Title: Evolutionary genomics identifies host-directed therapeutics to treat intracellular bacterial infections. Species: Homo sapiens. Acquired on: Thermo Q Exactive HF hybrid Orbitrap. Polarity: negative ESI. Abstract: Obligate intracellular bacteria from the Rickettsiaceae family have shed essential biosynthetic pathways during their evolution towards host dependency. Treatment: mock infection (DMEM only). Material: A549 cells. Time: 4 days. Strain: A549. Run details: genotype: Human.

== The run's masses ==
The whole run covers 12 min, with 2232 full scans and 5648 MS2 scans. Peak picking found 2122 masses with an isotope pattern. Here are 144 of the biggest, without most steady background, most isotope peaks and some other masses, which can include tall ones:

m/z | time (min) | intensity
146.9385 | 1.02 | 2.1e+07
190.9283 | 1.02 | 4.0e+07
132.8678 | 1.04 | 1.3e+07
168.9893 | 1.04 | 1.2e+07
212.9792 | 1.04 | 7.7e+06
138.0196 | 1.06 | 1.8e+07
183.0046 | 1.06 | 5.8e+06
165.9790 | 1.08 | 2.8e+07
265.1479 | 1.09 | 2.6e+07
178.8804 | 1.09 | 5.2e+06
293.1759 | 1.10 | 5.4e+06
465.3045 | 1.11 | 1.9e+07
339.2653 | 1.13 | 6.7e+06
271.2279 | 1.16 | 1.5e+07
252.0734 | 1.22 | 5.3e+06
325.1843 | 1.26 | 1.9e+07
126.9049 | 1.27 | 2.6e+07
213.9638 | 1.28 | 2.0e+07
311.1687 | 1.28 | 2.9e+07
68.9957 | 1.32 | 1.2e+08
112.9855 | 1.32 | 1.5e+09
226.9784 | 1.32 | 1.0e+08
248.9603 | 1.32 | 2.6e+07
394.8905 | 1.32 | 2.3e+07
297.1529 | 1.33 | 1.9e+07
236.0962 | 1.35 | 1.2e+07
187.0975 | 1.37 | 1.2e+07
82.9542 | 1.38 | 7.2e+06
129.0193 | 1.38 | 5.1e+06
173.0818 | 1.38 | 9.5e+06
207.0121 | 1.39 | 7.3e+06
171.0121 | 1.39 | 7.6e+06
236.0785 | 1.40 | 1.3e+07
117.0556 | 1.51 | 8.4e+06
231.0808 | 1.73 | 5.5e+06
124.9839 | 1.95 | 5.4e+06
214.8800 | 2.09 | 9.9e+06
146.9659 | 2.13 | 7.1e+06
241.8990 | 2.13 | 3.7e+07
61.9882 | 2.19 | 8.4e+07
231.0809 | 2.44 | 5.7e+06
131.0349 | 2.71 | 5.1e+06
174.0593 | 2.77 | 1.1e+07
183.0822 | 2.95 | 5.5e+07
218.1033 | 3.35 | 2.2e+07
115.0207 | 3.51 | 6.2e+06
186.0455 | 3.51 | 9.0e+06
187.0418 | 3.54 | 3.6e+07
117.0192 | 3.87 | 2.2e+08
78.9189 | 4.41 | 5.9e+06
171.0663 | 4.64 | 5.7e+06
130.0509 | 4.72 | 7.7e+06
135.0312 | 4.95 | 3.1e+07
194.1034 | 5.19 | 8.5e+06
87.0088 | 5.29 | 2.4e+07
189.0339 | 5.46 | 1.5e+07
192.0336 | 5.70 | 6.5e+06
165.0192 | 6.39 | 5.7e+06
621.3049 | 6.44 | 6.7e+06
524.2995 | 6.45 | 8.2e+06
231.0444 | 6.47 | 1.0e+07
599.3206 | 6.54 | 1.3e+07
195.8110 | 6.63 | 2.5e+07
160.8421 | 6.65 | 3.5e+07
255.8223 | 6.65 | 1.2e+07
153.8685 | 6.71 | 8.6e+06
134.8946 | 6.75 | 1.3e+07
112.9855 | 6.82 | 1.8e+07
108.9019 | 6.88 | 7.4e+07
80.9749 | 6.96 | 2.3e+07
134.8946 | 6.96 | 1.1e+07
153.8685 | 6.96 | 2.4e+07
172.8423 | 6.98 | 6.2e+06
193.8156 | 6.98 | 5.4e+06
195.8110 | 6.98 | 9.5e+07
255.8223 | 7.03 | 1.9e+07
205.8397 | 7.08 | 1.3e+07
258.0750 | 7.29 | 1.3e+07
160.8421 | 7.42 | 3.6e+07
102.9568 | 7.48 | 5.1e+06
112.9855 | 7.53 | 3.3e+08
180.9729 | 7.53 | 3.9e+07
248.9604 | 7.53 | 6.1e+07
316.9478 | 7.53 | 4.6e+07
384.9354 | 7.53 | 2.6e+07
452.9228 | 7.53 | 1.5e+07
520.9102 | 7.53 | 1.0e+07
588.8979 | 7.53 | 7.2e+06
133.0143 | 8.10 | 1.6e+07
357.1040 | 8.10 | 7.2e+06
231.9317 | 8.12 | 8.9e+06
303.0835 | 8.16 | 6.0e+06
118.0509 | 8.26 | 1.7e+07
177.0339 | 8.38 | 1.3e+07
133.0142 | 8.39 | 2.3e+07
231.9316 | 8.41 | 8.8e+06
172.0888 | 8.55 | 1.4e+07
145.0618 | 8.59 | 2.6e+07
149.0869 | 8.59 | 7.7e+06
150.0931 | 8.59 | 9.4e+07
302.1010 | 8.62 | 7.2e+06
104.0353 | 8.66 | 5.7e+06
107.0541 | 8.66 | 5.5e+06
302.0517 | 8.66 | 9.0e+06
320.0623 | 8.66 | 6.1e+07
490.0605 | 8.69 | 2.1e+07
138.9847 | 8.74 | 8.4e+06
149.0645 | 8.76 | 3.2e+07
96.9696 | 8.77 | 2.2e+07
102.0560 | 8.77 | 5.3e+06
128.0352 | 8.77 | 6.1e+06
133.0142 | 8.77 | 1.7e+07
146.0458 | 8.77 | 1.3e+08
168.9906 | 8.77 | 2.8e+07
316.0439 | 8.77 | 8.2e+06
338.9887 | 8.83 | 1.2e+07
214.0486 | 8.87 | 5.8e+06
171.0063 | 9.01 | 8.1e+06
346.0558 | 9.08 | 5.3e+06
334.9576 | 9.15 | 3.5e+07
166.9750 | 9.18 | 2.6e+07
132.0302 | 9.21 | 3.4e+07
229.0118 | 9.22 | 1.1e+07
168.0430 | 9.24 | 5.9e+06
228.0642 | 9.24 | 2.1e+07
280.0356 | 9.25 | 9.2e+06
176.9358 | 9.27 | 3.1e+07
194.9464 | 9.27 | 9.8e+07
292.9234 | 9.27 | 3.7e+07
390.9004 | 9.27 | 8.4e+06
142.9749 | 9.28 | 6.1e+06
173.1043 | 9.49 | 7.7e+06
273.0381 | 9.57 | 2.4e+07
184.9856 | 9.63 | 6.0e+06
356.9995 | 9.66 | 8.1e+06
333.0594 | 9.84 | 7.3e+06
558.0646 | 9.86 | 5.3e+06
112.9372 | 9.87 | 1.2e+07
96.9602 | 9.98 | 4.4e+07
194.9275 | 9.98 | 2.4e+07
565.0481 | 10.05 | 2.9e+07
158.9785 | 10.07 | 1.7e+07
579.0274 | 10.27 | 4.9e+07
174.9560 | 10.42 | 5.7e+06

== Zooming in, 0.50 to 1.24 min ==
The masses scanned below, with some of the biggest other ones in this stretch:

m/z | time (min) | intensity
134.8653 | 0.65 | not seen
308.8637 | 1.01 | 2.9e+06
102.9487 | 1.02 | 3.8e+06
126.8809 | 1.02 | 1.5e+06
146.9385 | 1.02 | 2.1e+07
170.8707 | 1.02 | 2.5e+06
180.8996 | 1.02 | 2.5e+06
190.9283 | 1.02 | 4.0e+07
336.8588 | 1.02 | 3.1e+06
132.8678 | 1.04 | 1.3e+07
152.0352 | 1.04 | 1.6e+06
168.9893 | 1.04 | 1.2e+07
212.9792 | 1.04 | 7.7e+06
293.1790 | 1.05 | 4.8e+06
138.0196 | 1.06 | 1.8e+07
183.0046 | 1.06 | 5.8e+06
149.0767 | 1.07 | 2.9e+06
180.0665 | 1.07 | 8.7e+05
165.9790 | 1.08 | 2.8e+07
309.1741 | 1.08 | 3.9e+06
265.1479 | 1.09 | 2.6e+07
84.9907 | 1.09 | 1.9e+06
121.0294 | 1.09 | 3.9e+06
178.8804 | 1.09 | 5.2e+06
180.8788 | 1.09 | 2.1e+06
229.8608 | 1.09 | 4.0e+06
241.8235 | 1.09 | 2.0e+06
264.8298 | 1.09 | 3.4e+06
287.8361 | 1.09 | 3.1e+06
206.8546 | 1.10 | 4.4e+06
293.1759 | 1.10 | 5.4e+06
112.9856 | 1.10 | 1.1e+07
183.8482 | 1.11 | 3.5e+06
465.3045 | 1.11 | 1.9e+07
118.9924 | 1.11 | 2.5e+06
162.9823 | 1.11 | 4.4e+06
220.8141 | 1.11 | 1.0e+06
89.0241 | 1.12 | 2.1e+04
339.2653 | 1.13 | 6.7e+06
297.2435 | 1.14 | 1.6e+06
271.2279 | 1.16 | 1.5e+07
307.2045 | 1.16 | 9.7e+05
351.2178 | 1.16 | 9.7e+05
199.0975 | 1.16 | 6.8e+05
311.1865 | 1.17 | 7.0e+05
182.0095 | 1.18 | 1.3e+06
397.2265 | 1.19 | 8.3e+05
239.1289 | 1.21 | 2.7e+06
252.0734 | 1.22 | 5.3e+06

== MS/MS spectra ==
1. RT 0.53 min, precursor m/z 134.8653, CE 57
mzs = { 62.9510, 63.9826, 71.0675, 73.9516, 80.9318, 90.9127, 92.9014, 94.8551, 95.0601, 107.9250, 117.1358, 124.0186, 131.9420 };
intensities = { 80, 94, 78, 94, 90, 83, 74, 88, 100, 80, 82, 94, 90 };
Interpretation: Reads as inorganic or metal-containing ion. Estimated probability 0.65.

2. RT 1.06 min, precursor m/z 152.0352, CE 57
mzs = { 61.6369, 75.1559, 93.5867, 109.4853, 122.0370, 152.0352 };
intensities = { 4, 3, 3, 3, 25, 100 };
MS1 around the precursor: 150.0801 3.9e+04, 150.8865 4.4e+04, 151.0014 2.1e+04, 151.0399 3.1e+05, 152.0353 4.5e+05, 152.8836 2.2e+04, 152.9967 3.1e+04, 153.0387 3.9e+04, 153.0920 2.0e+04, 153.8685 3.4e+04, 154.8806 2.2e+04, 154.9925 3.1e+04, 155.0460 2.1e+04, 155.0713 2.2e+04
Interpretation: Ion formula C7H6NO3-; adduct and structure open. A better scan would help confirm this.

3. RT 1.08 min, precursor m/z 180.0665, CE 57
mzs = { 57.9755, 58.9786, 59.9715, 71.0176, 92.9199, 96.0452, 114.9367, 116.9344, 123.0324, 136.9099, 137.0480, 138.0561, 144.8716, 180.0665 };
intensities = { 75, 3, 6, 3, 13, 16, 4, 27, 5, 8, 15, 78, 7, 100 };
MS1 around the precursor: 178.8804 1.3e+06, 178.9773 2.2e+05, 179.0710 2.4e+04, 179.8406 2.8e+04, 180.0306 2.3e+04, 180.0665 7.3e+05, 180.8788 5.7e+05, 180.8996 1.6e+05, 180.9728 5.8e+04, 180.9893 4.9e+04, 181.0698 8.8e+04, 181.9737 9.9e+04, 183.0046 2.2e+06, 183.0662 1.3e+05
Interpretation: C9H10NO3-; most likely C9H11NO3 as [M-H]-. No structure assigned.

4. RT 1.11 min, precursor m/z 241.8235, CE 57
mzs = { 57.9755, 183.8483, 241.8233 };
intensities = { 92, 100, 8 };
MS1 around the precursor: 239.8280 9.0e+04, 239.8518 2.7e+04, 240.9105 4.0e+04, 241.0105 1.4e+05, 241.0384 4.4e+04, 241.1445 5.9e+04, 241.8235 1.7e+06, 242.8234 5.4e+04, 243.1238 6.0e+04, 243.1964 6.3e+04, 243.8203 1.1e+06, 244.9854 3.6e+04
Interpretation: Reads as inorganic or metal-containing ion. A better scan would help confirm this. Estimated probability 0.78.

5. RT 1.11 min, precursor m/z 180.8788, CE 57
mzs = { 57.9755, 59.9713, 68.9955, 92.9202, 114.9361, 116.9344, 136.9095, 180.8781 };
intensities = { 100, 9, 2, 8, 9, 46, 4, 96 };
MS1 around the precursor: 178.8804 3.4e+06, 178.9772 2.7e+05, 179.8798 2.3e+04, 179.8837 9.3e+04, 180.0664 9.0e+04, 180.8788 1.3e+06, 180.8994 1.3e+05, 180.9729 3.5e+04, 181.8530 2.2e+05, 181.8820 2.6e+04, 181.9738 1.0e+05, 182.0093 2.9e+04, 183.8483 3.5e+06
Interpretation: Reads as inorganic or metal-containing ion. Estimated probability 0.80.

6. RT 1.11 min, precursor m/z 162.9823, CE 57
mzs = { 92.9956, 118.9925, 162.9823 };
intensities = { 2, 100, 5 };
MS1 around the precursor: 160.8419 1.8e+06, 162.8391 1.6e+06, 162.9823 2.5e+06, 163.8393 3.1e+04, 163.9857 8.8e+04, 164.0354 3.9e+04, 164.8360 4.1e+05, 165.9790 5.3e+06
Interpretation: Likely PFPrA, O=C(O)C(F)(F)C(F)(F)F (C3HF5O2, [M-H]-). A better scan would help confirm this. Estimated probability 0.78.
Fragment ions:
- 162.9823 C3F5O2- precursor
- 118.9925 C2F5- (CO2 lost)
Candidates for C3HF5O2 [M-H]-, with the chance of each:
- PFPrA, O=C(O)C(F)(F)C(F)(F)F: 0.78
- none of these: 0.22

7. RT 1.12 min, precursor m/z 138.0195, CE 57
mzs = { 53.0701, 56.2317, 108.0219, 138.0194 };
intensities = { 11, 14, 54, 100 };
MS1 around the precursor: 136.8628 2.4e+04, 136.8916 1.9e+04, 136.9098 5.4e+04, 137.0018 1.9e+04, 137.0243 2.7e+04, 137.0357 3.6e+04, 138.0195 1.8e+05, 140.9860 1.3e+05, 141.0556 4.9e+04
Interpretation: Ion formula C6H4NO3-; adduct and structure open. A better scan would help confirm this.

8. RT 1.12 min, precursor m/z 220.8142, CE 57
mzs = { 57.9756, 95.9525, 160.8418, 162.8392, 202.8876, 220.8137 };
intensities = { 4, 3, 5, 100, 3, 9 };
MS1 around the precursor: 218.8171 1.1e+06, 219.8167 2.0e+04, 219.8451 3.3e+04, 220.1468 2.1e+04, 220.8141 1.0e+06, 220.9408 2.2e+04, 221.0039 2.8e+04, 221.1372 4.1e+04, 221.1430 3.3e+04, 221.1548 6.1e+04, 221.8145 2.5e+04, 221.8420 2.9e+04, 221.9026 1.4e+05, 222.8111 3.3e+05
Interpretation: Reads as inorganic or metal-containing ion. Estimated probability 0.80.

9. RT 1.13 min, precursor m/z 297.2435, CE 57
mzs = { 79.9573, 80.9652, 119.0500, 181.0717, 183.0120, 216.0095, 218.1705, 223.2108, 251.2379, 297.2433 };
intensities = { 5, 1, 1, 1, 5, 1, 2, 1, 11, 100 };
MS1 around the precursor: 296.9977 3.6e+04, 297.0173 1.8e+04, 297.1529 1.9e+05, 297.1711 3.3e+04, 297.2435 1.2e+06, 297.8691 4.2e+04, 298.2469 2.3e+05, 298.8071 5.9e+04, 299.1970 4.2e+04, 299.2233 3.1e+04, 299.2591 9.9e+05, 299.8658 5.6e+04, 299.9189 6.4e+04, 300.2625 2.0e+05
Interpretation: Ion formula C18H33O3-; adduct and structure open.

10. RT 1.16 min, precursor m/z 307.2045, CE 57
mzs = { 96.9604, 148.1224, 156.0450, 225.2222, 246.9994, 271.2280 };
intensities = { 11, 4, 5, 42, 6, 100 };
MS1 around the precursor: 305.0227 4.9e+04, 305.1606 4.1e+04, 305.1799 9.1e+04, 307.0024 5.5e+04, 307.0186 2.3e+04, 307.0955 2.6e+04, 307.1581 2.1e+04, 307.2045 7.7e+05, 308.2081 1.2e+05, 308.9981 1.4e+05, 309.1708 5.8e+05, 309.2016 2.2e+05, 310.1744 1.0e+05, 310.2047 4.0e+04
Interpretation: Tentatively hydroxyhexadecanoate, CCCCCCCCCCCCCCC(O)C(=O)O or a related isomer (C16H32O3, [M+Cl]-). Estimated probability 0.55.
Fragment ions:
- 271.2280 C16H31O3- (HCl lost)
- 225.2222 C15H29O- (CH3ClO2 lost)
Candidates for C16H32O3 [M+Cl]-, with the chance of each:
- hydroxyhexadecanoate, CCCCCCCCCCCCCCC(O)C(=O)O: 0.28
- 7-hydroxyhexadecanoic acid, CCCCCCCCCC(O)CCCCCC(=O)O: 0.09
- 16-hydroxypalmitic acid, O=C(O)CCCCCCCCCCCCCCCO: 0.09
- none of these: 0.54

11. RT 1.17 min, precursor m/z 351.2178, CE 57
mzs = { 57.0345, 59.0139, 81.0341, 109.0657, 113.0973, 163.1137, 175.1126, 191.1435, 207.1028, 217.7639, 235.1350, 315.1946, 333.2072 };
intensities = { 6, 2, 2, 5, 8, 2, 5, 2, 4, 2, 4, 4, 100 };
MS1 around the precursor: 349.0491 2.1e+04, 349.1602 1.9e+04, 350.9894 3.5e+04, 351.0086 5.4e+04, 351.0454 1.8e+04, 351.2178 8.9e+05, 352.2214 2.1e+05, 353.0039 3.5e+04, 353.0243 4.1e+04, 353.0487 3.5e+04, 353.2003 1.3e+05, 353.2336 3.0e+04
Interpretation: Tentatively 13,14-dihydro-15-keto Prostaglandin D2, CCCCCC(=O)CCC1C(=O)CC(O)C1CC=CCCCC(=O)O (C20H32O5, [M-H]-). Estimated probability 0.58.
Fragment ions:
- 333.2072 C20H29O4- (H2O lost)
- 175.1126 C12H15O-
- 113.0973 C7H13O-
- 109.0657 C7H9O-
- 57.0345 C3H5O-
Candidates for C20H32O5 [M-H]-, with the chance of each:
- 13,14-dihydro-15-keto Prostaglandin D2, CCCCCC(=O)CCC1C(=O)CC(O)C1CC=CCCCC(=O)O: 0.58
- none of these: 0.42

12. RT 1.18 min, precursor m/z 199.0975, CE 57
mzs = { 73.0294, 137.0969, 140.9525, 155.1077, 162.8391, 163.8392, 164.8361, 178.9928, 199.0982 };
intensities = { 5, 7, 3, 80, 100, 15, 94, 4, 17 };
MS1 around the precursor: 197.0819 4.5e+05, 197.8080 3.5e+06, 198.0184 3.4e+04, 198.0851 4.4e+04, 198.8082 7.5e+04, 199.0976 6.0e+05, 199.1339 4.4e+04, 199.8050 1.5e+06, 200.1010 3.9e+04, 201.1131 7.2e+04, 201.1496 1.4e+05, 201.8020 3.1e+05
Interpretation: C10H15O4-; most likely C10H16O4 as [M-H]-. No structure assigned. Some main peaks are unassigned, so the spectrum may be mixed.

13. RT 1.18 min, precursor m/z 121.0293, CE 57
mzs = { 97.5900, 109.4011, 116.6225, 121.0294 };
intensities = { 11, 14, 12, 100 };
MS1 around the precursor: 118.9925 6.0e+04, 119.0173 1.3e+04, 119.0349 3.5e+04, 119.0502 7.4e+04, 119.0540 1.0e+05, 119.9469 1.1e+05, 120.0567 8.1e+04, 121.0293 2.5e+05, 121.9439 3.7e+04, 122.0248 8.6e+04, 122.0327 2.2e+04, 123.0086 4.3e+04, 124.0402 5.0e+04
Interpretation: Tentative composition C7H5O2-. A better scan would help confirm this.

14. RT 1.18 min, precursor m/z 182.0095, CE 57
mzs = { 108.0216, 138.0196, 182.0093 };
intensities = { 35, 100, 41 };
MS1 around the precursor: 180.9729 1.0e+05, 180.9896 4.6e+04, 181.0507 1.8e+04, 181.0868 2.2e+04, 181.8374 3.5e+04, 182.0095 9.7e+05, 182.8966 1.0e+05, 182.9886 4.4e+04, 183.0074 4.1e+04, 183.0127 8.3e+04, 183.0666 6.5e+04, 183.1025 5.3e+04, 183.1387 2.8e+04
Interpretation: Tentatively 5-Nitrosalicylic acid, O=C(O)c1cc([N+](=O)[O-])ccc1O or a related isomer (C7H5NO5, [M-H]-). Estimated probability 0.57. Likely class: Benzene and substituted derivatives.
Fragment ions:
- 182.0093 C7H4NO5- precursor
- 138.0196 C6H4NO3- (CO2 lost)
- 108.0216 C6H4O2-•
Candidates for C7H5NO5 [M-H]-, with the chance of each:
- 5-Nitrosalicylic acid, O=C(O)c1cc([N+](=O)[O-])ccc1O: 0.26
- 2-hydroxy-4-nitrobenzoic acid, O=C(O)c1ccc([N+](=O)[O-])cc1O: 0.04
- 4-hydroxy-3-nitrobenzoic acid, O=C(O)c1ccc(O)c([N+](=O)[O-])c1: 0.03
- none of these: 0.67

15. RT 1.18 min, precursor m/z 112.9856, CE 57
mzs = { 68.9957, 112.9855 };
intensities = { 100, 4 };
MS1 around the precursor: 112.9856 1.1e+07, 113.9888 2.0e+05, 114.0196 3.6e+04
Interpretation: C2F3O2-; most likely C2HF3O2 as [M-H]-. No structure assigned. Estimated probability 0.91. Likely class: Carboxylic acids and derivatives. A better scan would help confirm this.
Fragment ions:
- 112.9855 C2F3O2- precursor
- 68.9957 CF3- (CO2 lost)
Candidates for C2HF3O2 [M-H]-, with the chance of each:
- Trifluoroacetic acid, O=C(O)C(F)(F)F: 0.42
- 2,2-difluoro-2-hydroxyacetyl fluoride, O=C(F)C(O)(F)F: 0.12
- fluoro 2,2-difluoroacetate, O=C(OF)C(F)F: 0.03
- none of these: 0.43

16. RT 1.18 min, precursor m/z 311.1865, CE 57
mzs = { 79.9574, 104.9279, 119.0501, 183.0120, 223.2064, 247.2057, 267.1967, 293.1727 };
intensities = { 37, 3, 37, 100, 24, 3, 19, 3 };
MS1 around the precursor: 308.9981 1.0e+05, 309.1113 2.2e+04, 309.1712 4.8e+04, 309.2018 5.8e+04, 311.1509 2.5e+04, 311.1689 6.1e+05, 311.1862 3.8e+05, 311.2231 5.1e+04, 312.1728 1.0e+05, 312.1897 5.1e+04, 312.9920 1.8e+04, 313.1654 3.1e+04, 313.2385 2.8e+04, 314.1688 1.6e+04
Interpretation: C17H27O5-; most likely C17H28O5 as [M-H]-. No structure assigned. The spectrum may be mixed.

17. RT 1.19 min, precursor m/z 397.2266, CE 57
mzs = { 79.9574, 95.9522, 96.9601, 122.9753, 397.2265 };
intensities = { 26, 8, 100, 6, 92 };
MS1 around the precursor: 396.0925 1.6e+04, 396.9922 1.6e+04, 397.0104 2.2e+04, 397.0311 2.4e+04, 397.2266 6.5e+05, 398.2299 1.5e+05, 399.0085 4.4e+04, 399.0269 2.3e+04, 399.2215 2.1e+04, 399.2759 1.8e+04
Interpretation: Ion formula C18H37O7S-; adduct and structure open. Estimated probability 1.00.
Fragment ions:
- 397.2265 C18H37O7S- precursor
- 122.9753 C2H3O4S-
- 96.9601 HO4S-

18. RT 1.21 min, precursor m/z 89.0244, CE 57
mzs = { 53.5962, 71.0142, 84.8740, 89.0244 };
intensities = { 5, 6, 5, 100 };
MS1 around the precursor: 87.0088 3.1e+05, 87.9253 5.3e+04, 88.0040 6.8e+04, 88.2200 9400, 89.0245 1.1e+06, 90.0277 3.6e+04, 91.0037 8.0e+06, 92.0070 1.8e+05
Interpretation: Ion formula C3H5O3-; adduct and structure open. A better scan would help confirm this.

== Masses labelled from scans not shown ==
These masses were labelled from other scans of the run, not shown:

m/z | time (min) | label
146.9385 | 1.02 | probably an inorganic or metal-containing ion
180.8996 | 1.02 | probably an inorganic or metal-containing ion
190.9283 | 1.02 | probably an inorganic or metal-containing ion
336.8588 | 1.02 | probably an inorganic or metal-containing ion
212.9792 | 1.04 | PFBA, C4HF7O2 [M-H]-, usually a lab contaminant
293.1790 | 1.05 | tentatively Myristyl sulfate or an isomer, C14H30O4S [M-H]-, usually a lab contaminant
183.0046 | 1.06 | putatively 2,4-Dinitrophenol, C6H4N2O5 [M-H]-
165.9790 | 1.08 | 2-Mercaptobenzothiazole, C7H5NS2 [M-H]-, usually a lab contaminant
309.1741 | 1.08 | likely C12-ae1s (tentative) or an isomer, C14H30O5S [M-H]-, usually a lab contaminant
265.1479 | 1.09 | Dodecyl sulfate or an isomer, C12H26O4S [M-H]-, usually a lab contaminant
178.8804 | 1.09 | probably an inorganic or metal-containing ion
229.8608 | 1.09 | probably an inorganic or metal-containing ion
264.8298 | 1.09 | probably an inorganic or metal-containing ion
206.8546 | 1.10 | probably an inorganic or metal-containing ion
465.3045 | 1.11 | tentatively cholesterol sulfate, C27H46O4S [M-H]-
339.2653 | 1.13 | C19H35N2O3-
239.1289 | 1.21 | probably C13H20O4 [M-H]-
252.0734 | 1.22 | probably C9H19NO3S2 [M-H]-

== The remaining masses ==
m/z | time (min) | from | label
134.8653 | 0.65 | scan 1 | probably an inorganic or metal-containing ion (not in the survey scan, so doubtful)
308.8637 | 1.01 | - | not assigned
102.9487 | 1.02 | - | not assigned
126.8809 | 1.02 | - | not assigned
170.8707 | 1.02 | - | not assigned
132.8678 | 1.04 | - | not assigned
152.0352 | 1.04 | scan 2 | probably C7H6NO3-
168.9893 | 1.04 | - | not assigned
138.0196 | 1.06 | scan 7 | probably C6H4NO3-
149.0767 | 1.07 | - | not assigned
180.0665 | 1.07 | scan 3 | probably C9H11NO3 [M-H]-
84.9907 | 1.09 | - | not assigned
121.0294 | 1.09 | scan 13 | tentatively C7H5O2-
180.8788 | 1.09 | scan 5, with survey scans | probably an isotope peak of 178.8804
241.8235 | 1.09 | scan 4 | probably an inorganic or metal-containing ion
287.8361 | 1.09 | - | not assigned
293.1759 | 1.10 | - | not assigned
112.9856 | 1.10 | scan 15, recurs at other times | probably C2HF3O2 [M-H]- (perhaps background, or a peak's tail)
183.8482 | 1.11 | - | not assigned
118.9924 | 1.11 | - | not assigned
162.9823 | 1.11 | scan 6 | likely PFPrA, C3HF5O2 [M-H]-
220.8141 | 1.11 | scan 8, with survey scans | probably an isotope peak of 218.8171
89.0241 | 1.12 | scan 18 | probably C3H5O3-
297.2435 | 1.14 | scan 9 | probably C18H33O3-
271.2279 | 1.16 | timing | probably [M-H]- of the molecule that gives 307.2045 (tentatively hydroxyhexadecanoate or an isomer)
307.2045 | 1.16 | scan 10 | tentatively hydroxyhexadecanoate or an isomer, C16H32O3 [M+Cl]-
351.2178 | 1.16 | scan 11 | tentatively 13,14-dihydro-15-keto Prostaglandin D2, C20H32O5 [M-H]-
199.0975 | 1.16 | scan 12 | probably C10H16O4 [M-H]- (the spectrum may be mixed)
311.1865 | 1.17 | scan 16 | probably C17H28O5 [M-H]- (the spectrum may be mixed)
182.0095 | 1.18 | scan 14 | tentatively 5-Nitrosalicylic acid or an isomer, C7H5NO5 [M-H]-
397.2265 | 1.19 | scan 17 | C18H37O7S-

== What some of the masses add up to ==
- At 1.16 min, 2 masses probably come from one molecule, tentatively hydroxyhexadecanoate or an isomer (C16H32O3): 307.2045 [M+Cl]- and 271.2279 [M-H]-.